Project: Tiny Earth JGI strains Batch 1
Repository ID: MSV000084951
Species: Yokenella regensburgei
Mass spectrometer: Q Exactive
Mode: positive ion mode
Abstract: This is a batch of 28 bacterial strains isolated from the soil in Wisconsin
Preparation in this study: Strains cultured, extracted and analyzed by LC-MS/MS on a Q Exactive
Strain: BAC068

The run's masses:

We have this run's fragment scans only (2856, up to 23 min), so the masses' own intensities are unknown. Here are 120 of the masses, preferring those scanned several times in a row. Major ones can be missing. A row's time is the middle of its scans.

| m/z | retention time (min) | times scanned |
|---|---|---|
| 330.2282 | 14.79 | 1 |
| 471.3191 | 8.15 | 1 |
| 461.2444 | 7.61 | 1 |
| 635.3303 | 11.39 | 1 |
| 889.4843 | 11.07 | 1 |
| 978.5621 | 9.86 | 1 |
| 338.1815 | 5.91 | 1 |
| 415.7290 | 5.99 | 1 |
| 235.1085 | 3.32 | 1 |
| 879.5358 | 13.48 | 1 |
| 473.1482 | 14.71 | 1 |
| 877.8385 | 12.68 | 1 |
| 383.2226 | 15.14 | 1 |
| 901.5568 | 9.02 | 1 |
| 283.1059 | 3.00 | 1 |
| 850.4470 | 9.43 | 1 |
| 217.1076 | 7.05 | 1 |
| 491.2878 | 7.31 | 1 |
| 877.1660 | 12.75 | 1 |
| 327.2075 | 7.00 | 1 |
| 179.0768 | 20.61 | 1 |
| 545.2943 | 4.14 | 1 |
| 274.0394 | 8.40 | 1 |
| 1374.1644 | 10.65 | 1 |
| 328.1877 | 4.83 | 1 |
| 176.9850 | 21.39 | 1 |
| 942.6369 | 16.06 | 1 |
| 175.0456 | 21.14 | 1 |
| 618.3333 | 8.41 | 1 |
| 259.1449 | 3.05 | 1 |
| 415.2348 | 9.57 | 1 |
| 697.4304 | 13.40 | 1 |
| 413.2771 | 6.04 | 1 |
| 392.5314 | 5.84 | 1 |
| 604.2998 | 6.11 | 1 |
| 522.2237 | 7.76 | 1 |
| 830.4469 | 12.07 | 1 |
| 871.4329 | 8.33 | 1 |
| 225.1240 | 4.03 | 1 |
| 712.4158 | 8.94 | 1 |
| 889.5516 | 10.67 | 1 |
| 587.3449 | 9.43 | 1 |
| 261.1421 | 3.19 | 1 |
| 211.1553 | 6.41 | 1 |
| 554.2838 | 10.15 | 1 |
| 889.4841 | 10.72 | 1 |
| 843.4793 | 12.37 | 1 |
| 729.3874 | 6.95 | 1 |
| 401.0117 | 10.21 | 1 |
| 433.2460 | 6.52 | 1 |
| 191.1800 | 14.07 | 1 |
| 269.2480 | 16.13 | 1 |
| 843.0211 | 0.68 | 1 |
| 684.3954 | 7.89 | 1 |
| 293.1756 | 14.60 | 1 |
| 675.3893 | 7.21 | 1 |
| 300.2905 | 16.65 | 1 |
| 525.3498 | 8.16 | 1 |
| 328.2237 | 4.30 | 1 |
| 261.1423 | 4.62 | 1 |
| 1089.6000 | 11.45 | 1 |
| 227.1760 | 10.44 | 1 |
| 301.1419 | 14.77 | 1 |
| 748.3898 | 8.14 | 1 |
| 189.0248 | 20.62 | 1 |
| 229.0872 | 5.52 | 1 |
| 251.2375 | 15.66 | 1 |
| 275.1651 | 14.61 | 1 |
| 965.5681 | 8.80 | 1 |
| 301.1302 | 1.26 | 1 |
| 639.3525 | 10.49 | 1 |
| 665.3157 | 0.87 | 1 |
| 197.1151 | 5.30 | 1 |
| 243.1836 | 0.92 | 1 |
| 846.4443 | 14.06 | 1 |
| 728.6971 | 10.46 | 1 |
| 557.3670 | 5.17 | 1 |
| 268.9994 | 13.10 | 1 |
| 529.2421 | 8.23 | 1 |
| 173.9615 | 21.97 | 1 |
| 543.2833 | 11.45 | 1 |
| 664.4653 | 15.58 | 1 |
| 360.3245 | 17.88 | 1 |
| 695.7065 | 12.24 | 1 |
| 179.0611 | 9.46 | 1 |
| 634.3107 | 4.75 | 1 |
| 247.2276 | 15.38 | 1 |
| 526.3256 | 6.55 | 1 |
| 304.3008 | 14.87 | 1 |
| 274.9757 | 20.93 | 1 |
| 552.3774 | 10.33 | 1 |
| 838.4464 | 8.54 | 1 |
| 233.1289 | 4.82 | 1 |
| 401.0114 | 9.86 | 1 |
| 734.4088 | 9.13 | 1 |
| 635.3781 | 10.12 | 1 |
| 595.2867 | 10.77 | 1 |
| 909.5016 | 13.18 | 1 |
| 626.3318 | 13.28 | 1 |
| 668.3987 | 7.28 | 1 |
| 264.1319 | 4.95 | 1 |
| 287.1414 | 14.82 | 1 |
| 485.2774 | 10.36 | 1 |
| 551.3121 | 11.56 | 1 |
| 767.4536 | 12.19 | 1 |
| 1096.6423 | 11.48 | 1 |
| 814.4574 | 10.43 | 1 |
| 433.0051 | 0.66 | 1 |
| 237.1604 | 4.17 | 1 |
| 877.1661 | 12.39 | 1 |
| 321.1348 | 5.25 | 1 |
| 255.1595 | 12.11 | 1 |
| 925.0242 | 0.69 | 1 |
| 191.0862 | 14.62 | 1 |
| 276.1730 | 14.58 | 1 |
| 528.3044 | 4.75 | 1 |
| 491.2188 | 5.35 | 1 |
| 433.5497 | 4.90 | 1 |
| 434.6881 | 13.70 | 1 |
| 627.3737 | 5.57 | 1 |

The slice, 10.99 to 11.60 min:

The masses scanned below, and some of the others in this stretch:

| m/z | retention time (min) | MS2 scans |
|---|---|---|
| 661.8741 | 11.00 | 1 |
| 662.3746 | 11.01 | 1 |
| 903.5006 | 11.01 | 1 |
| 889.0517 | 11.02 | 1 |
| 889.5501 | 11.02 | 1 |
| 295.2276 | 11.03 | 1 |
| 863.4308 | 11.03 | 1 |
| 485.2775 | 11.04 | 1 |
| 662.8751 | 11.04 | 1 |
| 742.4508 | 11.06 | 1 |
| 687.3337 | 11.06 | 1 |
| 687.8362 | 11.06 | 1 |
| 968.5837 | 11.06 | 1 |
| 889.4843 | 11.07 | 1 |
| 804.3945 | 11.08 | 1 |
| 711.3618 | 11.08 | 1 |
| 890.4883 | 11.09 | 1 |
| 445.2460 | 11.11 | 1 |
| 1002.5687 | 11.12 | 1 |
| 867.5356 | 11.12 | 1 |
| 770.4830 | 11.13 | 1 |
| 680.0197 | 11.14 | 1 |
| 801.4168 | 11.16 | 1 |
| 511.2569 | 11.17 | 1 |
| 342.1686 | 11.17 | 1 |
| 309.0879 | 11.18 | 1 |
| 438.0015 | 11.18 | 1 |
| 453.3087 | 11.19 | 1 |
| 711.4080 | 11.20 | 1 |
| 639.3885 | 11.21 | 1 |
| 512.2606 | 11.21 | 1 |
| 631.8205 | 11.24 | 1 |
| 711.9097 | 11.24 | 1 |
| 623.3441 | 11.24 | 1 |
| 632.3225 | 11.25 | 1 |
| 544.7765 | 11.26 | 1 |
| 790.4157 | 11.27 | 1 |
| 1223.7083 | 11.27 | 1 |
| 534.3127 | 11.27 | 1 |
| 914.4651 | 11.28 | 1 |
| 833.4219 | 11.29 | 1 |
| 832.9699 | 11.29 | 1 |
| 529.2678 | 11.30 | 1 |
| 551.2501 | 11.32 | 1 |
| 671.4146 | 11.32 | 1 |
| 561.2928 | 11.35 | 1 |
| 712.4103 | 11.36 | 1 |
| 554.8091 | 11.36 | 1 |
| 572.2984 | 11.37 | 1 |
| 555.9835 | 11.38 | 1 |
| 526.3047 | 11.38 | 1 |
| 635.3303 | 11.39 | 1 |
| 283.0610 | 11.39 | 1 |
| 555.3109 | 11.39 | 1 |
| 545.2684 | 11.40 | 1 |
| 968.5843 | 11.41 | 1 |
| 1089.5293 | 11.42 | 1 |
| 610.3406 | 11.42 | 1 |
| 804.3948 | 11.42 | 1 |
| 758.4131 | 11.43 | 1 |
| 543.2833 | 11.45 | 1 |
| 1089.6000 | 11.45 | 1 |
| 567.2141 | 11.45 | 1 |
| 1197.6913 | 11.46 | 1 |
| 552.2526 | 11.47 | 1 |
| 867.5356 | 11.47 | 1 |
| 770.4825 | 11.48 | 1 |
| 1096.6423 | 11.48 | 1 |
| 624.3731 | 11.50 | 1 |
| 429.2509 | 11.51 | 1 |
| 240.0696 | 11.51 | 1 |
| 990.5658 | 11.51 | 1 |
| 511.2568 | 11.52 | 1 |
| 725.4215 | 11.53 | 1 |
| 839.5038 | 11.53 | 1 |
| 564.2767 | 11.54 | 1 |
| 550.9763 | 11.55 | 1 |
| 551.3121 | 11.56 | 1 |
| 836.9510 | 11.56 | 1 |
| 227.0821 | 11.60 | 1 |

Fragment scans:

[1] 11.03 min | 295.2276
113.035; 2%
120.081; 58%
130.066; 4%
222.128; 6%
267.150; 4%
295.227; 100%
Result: No confident match or formula.

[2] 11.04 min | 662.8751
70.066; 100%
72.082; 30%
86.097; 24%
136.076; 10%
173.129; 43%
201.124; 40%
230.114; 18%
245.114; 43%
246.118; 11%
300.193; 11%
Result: Low-mass fragments fit 173.129 C8H17N2O2+, 136.076 C8H10NO+, 86.097 C5H12N+. Commonly read as 86.097 (leucine or isoleucine immonium), though other structures fit.

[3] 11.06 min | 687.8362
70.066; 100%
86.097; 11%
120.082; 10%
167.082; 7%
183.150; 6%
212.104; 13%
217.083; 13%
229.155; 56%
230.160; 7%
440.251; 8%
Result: Low-mass fragments fit 167.082 C8H11N2O2+, 120.082 C8H10N+, 86.097 C5H12N+.

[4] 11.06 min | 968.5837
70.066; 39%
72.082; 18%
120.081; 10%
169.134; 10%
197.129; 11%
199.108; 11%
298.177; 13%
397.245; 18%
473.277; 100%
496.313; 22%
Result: Peaks explained: 496.313 C23H46NO10+, 298.177 C14H24N3O4+, 199.108 C9H15N2O3+, 197.129 C10H17N2O2+, 72.082 C4H10N+, 70.066 C4H8N+. Tentatively CC(C)CC(NC(=O)C(Cc1ccccc1)NC(=O)C1CCCN1C(=O)C1CCCN1C(=O)C(NC(=O)C(NC(=O)C(NC(=O)C1CCCN1C(=O)C(N)C(C)O)C(C)C)C(C)C)C(C)C)C(=O)O or a related isomer (C49H77N9O11, [M+H]+). Estimated probability 0.50. Class: Polypeptides.
Possible structures for C49H77N9O11 [M+H]+ (probability): 29% CC(C)CC(NC(=O)C(Cc1ccccc1)NC(=O)C1CCCN1C(=O)C1CCCN1C(=O)C(NC(=O)C(NC(=O)C(NC(=O)C1CCCN1C(=O)C(N)C(C)O)C(C)C)C(C)C)C(C)C)C(=O)O; 71% something else

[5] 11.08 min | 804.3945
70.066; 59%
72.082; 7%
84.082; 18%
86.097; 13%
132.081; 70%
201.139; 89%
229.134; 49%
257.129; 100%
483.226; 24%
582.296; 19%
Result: Fragments: 257.129 C15H17N2O2+, 201.139 C13H17N2+, 132.081 C9H10N+. Ion formula probably C41H54N7O10+. Estimated probability 0.51.

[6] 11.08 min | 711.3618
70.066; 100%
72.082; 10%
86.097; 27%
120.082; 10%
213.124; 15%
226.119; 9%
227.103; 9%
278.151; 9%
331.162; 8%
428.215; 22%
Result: Low-mass fragments fit 120.082 C8H10N+, 86.097 C5H12N+. Commonly read as 86.097 (leucine or isoleucine immonium), though other structures fit.

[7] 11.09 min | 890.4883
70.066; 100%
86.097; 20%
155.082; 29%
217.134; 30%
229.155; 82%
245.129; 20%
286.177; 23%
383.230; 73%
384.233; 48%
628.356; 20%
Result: Tentatively CCC(C)C(NC(=O)C1CCCN1C(=O)CNC(=O)C1CCCN1C(=O)C(Cc1ccccc1)NC(=O)C1CCCN1C(=O)C(Cc1ccc(O)cc1)NC(=O)C(N)C(C)C)C(=O)O or a related isomer (C46H64N8O10, [M+H]+). Estimated probability 0.51. Class: Carboxylic acids and derivatives. What was isolated is the M+1 isotope of that ion.

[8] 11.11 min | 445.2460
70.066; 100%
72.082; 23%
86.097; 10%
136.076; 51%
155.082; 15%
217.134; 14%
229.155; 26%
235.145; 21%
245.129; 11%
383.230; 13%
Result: Low-mass fragments fit 155.082 C7H11N2O2+, 136.076 C8H10NO+, 86.097 C5H12N+. Commonly read as 136.076 (tyrosine immonium), though other structures fit.

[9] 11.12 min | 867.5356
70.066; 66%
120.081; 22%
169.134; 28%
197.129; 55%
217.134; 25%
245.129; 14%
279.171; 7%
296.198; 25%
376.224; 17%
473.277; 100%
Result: Peaks explained: 217.134 C13H17N2O+, 197.129 C10H17N2O2+, 169.134 C9H17N2O+, 70.066 C4H8N+. Ion C45H71N8O9+, likely [M+H]+ of C45H70N8O9; structure open. Estimated probability 0.86. Class: Polypeptides.

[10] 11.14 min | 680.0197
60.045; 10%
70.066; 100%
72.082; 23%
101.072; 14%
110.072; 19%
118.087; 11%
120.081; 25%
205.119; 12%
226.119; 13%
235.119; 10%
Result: Low-mass fragments fit 120.081 C8H10N+, 118.087 C5H12NO2+, 110.072 C5H8N3+, 101.072 C4H9N2O+. Commonly read as 120.081 (phenylalanine immonium), 110.072 (histidine immonium), though other structures fit.

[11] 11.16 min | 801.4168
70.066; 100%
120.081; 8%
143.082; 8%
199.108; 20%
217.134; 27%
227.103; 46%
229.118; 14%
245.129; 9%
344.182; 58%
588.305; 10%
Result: Low-mass fragments fit 143.082 C6H11N2O2+, 120.081 C8H10N+.

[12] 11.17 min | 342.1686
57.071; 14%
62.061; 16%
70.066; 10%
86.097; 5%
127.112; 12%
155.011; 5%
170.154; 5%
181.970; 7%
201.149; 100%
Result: Neutral losses: C2H8NO4P to 201.149. Peaks explained: 201.149 C11H21O3+, 170.154 C10H20NO+, 127.112 C8H15O+, 70.066 C4H8N+, 62.061 C2H8NO+, 57.071 C4H9+. Likely the lipid LPE 8:0 (C13H28NO7P, [M+H]+). Estimated probability 0.73.

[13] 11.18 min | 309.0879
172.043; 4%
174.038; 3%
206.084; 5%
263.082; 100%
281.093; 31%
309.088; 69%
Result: Neutral losses: CO to 281.093, CH2O2 to 263.082. Peaks explained: 281.093 C16H13N2O3+, 263.082 C16H11N2O2+. Likely Flazin, O=C(O)c1cc2c([nH]c3ccccc32)c(-c2ccc(CO)o2)n1 (C17H12N2O4, [M+H]+). Estimated probability 0.76.
Possible structures for C17H12N2O4 [M+H]+ (probability): 76% Flazin, O=C(O)c1cc2c([nH]c3ccccc32)c(-c2ccc(CO)o2)n1; 24% something else

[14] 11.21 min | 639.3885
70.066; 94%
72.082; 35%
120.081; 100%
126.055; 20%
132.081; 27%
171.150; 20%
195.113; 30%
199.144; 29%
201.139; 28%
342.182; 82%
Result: Assigned product ions: 342.182 C19H24N3O3+, 199.144 C10H19N2O2+, 195.113 C10H15N2O2+, 120.081 C8H10N+, 72.082 C4H10N+, 70.066 C4H8N+. Ion formula probably C34H51N6O6+. Estimated probability 0.51.
Possible structures for C34H50N6O6 [M+H]+ (probability): 10% CC(C)C1NC(=O)C(Cc2ccccc2)NC(=O)C2CCCN2C(=O)C2CCCN2C(=O)C(C(C)C)NC(=O)C(C(C)C)NC1=O (in silico); 90% something else

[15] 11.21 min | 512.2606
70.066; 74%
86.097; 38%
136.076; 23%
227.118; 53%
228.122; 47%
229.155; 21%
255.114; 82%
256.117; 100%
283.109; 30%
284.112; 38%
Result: Ion C27H35N4O6+, likely [M+H]+ of C27H34N4O6; structure open. What was isolated is the M+1 isotope of that ion. Estimated probability 0.78.

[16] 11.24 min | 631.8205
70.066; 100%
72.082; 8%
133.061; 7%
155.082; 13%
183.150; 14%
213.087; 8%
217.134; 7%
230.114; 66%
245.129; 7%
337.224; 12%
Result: Low-mass fragments fit 155.082 C7H11N2O2+.

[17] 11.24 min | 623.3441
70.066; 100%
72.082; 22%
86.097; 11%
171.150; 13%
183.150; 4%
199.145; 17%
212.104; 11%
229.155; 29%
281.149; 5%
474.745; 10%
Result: Low-mass fragments fit 171.150 C9H19N2O+, 86.097 C5H12N+.

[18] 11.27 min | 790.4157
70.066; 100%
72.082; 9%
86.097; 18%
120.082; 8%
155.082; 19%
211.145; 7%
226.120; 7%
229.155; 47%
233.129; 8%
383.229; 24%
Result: Assigned product ions: 383.229 C17H35O9+, 229.155 C11H21N2O3+, 70.066 C4H8N+. Tentatively CCC(C)C(NC(=O)C1CCCN1C(=O)CNC(=O)C1CCCN1C(=O)C(Cc1ccccc1)NC(=O)C1CCCN1C(=O)C(N)Cc1ccc(O)cc1)C(=O)O or a related isomer (C41H55N7O9, [M+H]+). Estimated probability 0.66.

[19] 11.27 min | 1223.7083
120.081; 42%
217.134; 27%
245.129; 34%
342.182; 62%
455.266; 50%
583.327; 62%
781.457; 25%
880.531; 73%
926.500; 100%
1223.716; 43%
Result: Assigned product ions: 342.182 C19H24N3O3+, 245.129 C14H17N2O2+, 217.134 C13H17N2O+, 120.081 C8H10N+. Ion formula probably C60H95N12O15+. Estimated probability 0.59.

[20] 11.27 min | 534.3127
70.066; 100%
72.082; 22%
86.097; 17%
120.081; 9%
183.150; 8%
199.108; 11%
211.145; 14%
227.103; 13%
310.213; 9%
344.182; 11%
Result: Low-mass fragments fit 120.081 C8H10N+, 86.097 C5H12N+. Commonly read as 86.097 (leucine or isoleucine immonium), though other structures fit.

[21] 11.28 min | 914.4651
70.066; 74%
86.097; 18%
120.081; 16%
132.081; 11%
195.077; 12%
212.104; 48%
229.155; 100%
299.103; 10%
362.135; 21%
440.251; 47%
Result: Low-mass fragments fit 132.081 C9H10N+, 120.081 C8H10N+, 86.097 C5H12N+. Commonly read as 120.081 (phenylalanine immonium), 86.097 (leucine or isoleucine immonium), though other structures fit.

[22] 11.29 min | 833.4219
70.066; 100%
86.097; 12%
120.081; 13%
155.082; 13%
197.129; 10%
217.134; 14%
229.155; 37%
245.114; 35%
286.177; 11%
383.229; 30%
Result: Ion formula probably C42H57N8O10+. Estimated probability 0.58. Class: Carboxylic acids and derivatives.

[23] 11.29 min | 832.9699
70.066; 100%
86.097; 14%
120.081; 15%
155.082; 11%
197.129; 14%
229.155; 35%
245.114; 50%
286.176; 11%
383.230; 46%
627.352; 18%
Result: Low-mass fragments fit 155.082 C7H11N2O2+, 120.081 C8H10N+, 86.097 C5H12N+.

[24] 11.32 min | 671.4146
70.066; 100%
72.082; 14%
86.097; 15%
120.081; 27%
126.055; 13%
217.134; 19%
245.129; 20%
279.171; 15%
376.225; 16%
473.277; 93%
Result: Fragments: 473.277 C25H37N4O5+, 120.081 C8H10N+, 70.066 C4H8N+. Tentatively CC(C)CC(NC(=O)C(Cc1ccccc1)NC(=O)C1CCCN1C(=O)C1CCCN1C(=O)C(NC(=O)C(N)C(C)C)C(C)C)C(=O)O or a related isomer (C35H54N6O7, [M+H]+). Estimated probability 0.60. Class: Polypeptides.

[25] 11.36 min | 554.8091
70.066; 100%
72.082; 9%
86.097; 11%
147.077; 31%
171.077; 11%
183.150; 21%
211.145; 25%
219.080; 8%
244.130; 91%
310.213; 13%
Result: Low-mass fragments fit 171.077 C7H11N2O3+, 147.077 C5H11N2O3+, 86.097 C5H12N+.

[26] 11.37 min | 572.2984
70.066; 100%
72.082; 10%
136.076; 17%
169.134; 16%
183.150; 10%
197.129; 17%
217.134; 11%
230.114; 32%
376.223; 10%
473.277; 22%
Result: Low-mass fragments fit 169.134 C9H17N2O+, 136.076 C8H10NO+. Commonly read as 136.076 (tyrosine immonium), though other structures fit.

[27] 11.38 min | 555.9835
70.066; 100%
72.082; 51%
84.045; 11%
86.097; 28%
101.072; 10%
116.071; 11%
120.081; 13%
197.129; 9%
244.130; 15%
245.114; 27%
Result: Low-mass fragments fit 120.081 C8H10N+, 116.071 C5H10NO2+, 101.072 C4H9N2O+, 86.097 C5H12N+, 84.045 C4H6NO+. Commonly read as 86.097 (leucine or isoleucine immonium), though other structures fit.

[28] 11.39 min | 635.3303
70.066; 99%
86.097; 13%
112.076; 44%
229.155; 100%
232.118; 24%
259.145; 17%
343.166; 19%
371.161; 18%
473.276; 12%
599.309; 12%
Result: Neutral losses: 2 H2O to 599.309, C6H10O5 to 473.276. Assigned ions: 229.155 C11H21N2O3+, 70.066 C4H8N+. Ion C31H47N4O10+, likely [M+H]+ of C31H46N4O10; structure open. Estimated probability 0.75.

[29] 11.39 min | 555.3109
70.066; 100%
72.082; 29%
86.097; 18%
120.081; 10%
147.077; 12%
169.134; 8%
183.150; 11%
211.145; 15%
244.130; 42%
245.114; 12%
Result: Low-mass fragments fit 169.134 C9H17N2O+, 147.077 C5H11N2O3+, 120.081 C8H10N+, 86.097 C5H12N+. Commonly read as 86.097 (leucine or isoleucine immonium), though other structures fit.

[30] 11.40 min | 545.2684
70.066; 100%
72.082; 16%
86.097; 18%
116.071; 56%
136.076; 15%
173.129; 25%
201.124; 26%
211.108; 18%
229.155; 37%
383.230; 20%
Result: Low-mass fragments fit 173.129 C8H17N2O2+, 136.076 C8H10NO+, 116.071 C5H10NO2+, 86.097 C5H12N+. Commonly read as 136.076 (tyrosine immonium), 86.097 (leucine or isoleucine immonium), though other structures fit.

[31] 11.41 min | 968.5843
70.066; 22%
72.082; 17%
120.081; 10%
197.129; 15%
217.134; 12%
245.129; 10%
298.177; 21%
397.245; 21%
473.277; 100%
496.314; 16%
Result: Peaks explained: 298.177 C14H24N3O4+, 245.129 C14H17N2O2+, 217.134 C13H17N2O+, 197.129 C10H17N2O2+, 72.082 C4H10N+, 70.066 C4H8N+. Tentatively CC(C)CC(NC(=O)C(Cc1ccccc1)NC(=O)C1CCCN1C(=O)C1CCCN1C(=O)C(NC(=O)C(NC(=O)C(NC(=O)C1CCCN1C(=O)C(N)C(C)O)C(C)C)C(C)C)C(C)C)C(=O)O or a related isomer (C49H77N9O11, [M+H]+). Estimated probability 0.51. Class: Polypeptides.
Possible structures for C49H77N9O11 [M+H]+ (probability): 29% CC(C)CC(NC(=O)C(Cc1ccccc1)NC(=O)C1CCCN1C(=O)C1CCCN1C(=O)C(NC(=O)C(NC(=O)C(NC(=O)C1CCCN1C(=O)C(N)C(C)O)C(C)C)C(C)C)C(C)C)C(=O)O; 71% something else

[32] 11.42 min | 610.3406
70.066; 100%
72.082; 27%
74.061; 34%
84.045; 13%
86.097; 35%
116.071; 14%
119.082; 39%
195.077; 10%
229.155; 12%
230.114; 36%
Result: Low-mass fragments fit 119.082 C4H11N2O2+, 116.071 C5H10NO2+, 86.097 C5H12N+, 84.045 C4H6NO+, 74.061 C3H8NO+. Commonly read as 86.097 (leucine or isoleucine immonium), though other structures fit.

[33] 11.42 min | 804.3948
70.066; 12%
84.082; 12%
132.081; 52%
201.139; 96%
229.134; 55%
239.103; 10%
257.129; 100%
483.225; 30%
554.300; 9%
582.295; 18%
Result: Ion formula probably C41H54N7O10+. Estimated probability 0.51.

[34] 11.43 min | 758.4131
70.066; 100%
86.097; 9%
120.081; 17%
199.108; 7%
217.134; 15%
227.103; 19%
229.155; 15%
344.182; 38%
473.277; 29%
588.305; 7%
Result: Low-mass fragments fit 120.081 C8H10N+, 86.097 C5H12N+. Commonly read as 120.081 (phenylalanine immonium), though other structures fit.

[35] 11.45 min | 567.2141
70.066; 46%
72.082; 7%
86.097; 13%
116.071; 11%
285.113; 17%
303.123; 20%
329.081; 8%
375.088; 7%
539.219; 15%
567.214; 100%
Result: Neutral losses: CO to 539.219. Low-mass fragments fit 116.071 C5H10NO2+, 86.097 C5H12N+. Commonly read as 86.097 (leucine or isoleucine immonium), though other structures fit.

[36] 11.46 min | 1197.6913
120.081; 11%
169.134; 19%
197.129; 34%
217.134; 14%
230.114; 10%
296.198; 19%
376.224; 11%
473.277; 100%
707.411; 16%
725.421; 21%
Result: Peaks explained: 296.198 C15H26N3O3+, 217.134 C13H17N2O+, 197.129 C10H17N2O2+, 169.134 C9H17N2O+. Ion formula probably C58H93N12O15+. Estimated probability 0.59.

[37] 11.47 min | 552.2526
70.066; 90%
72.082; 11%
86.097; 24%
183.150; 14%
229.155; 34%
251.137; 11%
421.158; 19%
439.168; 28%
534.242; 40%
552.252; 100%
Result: Neutral losses: H2O to 534.242. Low-mass fragments fit 86.097 C5H12N+. Commonly read as 86.097 (leucine or isoleucine immonium), though other structures fit.

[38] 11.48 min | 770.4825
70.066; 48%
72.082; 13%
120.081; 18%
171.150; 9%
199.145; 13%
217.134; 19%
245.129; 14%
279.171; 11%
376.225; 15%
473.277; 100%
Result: Assigned ions: 473.277 C25H37N4O5+, 376.225 C20H30N3O4+, 245.129 C14H17N2O2+, 217.134 C13H17N2O+, 120.081 C8H10N+, 70.066 C4H8N+. Ion C40H64N7O8+, likely [M+H]+ of C40H63N7O8; structure open. Estimated probability 0.86. Class: Polypeptides.
Possible structures for C40H63N7O8 [M+H]+ (probability): 13% CC(C)CC(NC(=O)C(Cc1ccccc1)NC(=O)C1CCCN1C(=O)C1CCCN1C(=O)C(NC(=O)C(NC(=O)C(N)C(C)C)C(C)C)C(C)C)C(=O)O (in silico); 3% CCC(C)C(NC(=O)C(Cc1ccccc1)NC(=O)C1CCCN1C(=O)C1CCCN1C(=O)C(NC(=O)C(NC(=O)C(N)C(C)C)C(C)C)C(C)C)C(=O)O (in silico); 84% something else

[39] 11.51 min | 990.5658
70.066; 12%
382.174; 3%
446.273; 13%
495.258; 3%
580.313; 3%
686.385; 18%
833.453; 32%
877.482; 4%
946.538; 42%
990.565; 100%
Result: Fragments: 946.538 C47H73N9NaO10+, 877.482 C43H66N8NaO10+, 70.066 C4H8N+. Tentatively CC(C)CC(NC(=O)C(Cc1ccccc1)NC(=O)C1CCCN1C(=O)C1CCCN1C(=O)C(NC(=O)C(NC(=O)C(NC(=O)C1CCCN1C(=O)C(N)C(C)O)C(C)C)C(C)C)C(C)C)C(=O)O or a related isomer (C49H77N9O11, [M+Na]+). Estimated probability 0.51. Class: Polypeptides.
Possible structures for C49H77N9O11 [M+Na]+ (probability): 18% CC(C)CC(NC(=O)C(Cc1ccccc1)NC(=O)C1CCCN1C(=O)C1CCCN1C(=O)C(NC(=O)C(NC(=O)C(NC(=O)C1CCCN1C(=O)C(N)C(C)O)C(C)C)C(C)C)C(C)C)C(=O)O; 82% something else

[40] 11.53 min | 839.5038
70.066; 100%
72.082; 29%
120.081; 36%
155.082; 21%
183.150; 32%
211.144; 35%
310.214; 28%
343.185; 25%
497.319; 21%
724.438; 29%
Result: Low-mass fragments fit 155.082 C7H11N2O2+, 120.081 C8H10N+. Commonly read as 120.081 (phenylalanine immonium), though other structures fit.

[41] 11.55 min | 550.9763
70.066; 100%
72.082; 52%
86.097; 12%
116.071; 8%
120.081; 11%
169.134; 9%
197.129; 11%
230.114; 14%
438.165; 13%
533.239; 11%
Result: Low-mass fragments fit 169.134 C9H17N2O+, 120.081 C8H10N+, 116.071 C5H10NO2+, 86.097 C5H12N+.

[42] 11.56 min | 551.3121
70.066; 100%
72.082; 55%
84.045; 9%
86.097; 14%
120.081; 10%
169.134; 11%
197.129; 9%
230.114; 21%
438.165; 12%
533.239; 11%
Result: Low-mass fragments fit 169.134 C9H17N2O+, 120.081 C8H10N+, 86.097 C5H12N+, 84.045 C4H6NO+.

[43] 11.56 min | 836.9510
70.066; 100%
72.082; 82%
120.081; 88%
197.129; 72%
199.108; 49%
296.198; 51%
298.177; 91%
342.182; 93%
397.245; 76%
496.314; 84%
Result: Low-mass fragments fit 120.081 C8H10N+. Commonly read as 120.081 (phenylalanine immonium), though other structures fit.

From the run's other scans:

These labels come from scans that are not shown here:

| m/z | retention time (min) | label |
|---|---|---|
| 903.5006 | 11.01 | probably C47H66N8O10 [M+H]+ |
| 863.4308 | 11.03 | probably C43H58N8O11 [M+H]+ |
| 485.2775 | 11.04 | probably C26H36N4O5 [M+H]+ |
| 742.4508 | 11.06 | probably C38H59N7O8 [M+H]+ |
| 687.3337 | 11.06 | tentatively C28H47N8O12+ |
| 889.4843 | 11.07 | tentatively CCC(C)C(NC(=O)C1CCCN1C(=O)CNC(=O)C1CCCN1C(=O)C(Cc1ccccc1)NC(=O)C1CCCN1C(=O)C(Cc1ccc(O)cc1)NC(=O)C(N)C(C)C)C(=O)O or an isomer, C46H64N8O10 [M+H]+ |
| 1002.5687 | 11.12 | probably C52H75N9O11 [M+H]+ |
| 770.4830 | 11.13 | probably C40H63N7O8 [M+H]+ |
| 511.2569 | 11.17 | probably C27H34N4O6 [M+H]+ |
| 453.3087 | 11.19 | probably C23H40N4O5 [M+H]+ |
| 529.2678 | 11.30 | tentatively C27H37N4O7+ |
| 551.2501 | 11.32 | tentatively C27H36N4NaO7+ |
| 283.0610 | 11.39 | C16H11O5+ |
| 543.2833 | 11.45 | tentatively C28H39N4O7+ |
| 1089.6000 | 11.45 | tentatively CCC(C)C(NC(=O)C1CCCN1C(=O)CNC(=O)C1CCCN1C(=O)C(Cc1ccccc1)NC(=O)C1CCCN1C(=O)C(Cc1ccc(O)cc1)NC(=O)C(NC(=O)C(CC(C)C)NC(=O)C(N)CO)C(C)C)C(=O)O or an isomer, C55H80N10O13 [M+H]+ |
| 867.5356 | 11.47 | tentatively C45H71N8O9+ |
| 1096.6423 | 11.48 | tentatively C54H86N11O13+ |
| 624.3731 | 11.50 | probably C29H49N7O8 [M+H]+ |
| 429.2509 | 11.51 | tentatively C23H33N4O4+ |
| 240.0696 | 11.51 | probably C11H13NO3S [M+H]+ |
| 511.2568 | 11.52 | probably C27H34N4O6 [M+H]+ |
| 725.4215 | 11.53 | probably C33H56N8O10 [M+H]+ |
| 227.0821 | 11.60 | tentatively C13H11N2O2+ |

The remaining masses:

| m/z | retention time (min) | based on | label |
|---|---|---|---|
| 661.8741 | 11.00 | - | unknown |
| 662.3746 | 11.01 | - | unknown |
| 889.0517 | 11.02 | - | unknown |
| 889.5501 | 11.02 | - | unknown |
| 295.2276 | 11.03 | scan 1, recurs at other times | unknown (perhaps background, or a peak's tail) |
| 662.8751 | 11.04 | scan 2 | unknown |
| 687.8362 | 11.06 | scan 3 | unknown |
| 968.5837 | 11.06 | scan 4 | tentatively CC(C)CC(NC(=O)C(Cc1ccccc1)NC(=O)C1CCCN1C(=O)C1CCCN1C(=O)C(NC(=O)C(NC(=O)C(NC(=O)C1CCCN1C(=O)C(N)C(C)O)C(C)C)C(C)C)C(C)C)C(=O)O or an isomer, C49H77N9O11 [M+H]+ |
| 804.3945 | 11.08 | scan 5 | tentatively C41H54N7O10+ |
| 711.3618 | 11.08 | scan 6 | unknown |
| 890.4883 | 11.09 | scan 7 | perhaps an isotope peak of C46H65N8O10+ |
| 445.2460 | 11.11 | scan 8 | unknown |
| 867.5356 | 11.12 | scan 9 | probably C45H70N8O9 [M+H]+ |
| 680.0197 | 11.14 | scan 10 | unknown |
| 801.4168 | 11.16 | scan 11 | unknown |
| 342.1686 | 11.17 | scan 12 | likely LPE 8:0, C13H28NO7P [M+H]+, often an added standard |
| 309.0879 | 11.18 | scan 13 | likely Flazin, C17H12N2O4 [M+H]+ |
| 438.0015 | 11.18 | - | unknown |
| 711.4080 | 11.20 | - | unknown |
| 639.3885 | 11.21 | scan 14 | tentatively C34H51N6O6+ |
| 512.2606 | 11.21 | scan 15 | perhaps an isotope peak of C27H35N4O6+ |
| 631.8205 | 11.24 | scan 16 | unknown |
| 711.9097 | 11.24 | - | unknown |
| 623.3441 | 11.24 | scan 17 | unknown |
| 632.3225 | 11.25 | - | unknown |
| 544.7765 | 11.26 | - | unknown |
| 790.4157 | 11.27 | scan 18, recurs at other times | tentatively CCC(C)C(NC(=O)C1CCCN1C(=O)CNC(=O)C1CCCN1C(=O)C(Cc1ccccc1)NC(=O)C1CCCN1C(=O)C(N)Cc1ccc(O)cc1)C(=O)O or an isomer, C41H55N7O9 [M+H]+ (perhaps background, or a peak's tail) |
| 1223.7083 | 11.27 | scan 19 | tentatively C60H95N12O15+ |
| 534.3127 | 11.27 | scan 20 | unknown |
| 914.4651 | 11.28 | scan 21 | unknown |
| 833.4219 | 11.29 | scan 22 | tentatively C42H57N8O10+ |
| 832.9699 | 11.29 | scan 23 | unknown |
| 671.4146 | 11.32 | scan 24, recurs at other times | tentatively CC(C)CC(NC(=O)C(Cc1ccccc1)NC(=O)C1CCCN1C(=O)C1CCCN1C(=O)C(NC(=O)C(N)C(C)C)C(C)C)C(=O)O or an isomer, C35H54N6O7 [M+H]+ (perhaps background, or a peak's tail) |
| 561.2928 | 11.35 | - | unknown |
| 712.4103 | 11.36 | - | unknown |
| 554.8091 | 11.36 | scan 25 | unknown |
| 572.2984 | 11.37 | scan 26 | unknown |
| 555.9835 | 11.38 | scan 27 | unknown |
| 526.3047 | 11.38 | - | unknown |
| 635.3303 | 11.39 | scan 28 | probably C31H46N4O10 [M+H]+ |
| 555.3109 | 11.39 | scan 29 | unknown |
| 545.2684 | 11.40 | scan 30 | unknown |
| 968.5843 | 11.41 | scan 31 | tentatively CC(C)CC(NC(=O)C(Cc1ccccc1)NC(=O)C1CCCN1C(=O)C1CCCN1C(=O)C(NC(=O)C(NC(=O)C(NC(=O)C1CCCN1C(=O)C(N)C(C)O)C(C)C)C(C)C)C(C)C)C(=O)O or an isomer, C49H77N9O11 [M+H]+ |
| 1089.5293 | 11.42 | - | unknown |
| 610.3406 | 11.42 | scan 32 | unknown |
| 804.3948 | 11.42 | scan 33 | tentatively C41H54N7O10+ |
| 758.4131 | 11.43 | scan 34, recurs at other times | unknown (perhaps background, or a peak's tail) |
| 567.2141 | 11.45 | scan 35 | unknown |
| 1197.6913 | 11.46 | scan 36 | tentatively C58H93N12O15+ |
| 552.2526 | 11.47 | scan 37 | unknown |
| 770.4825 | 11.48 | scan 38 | probably C40H63N7O8 [M+H]+ |
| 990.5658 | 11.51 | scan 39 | tentatively CC(C)CC(NC(=O)C(Cc1ccccc1)NC(=O)C1CCCN1C(=O)C1CCCN1C(=O)C(NC(=O)C(NC(=O)C(NC(=O)C1CCCN1C(=O)C(N)C(C)O)C(C)C)C(C)C)C(C)C)C(=O)O or an isomer, C49H77N9O11 [M+Na]+ |
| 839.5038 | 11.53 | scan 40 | unknown |
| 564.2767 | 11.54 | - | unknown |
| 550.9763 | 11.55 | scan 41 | unknown |
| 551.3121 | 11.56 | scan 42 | unknown |
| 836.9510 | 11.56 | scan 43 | unknown |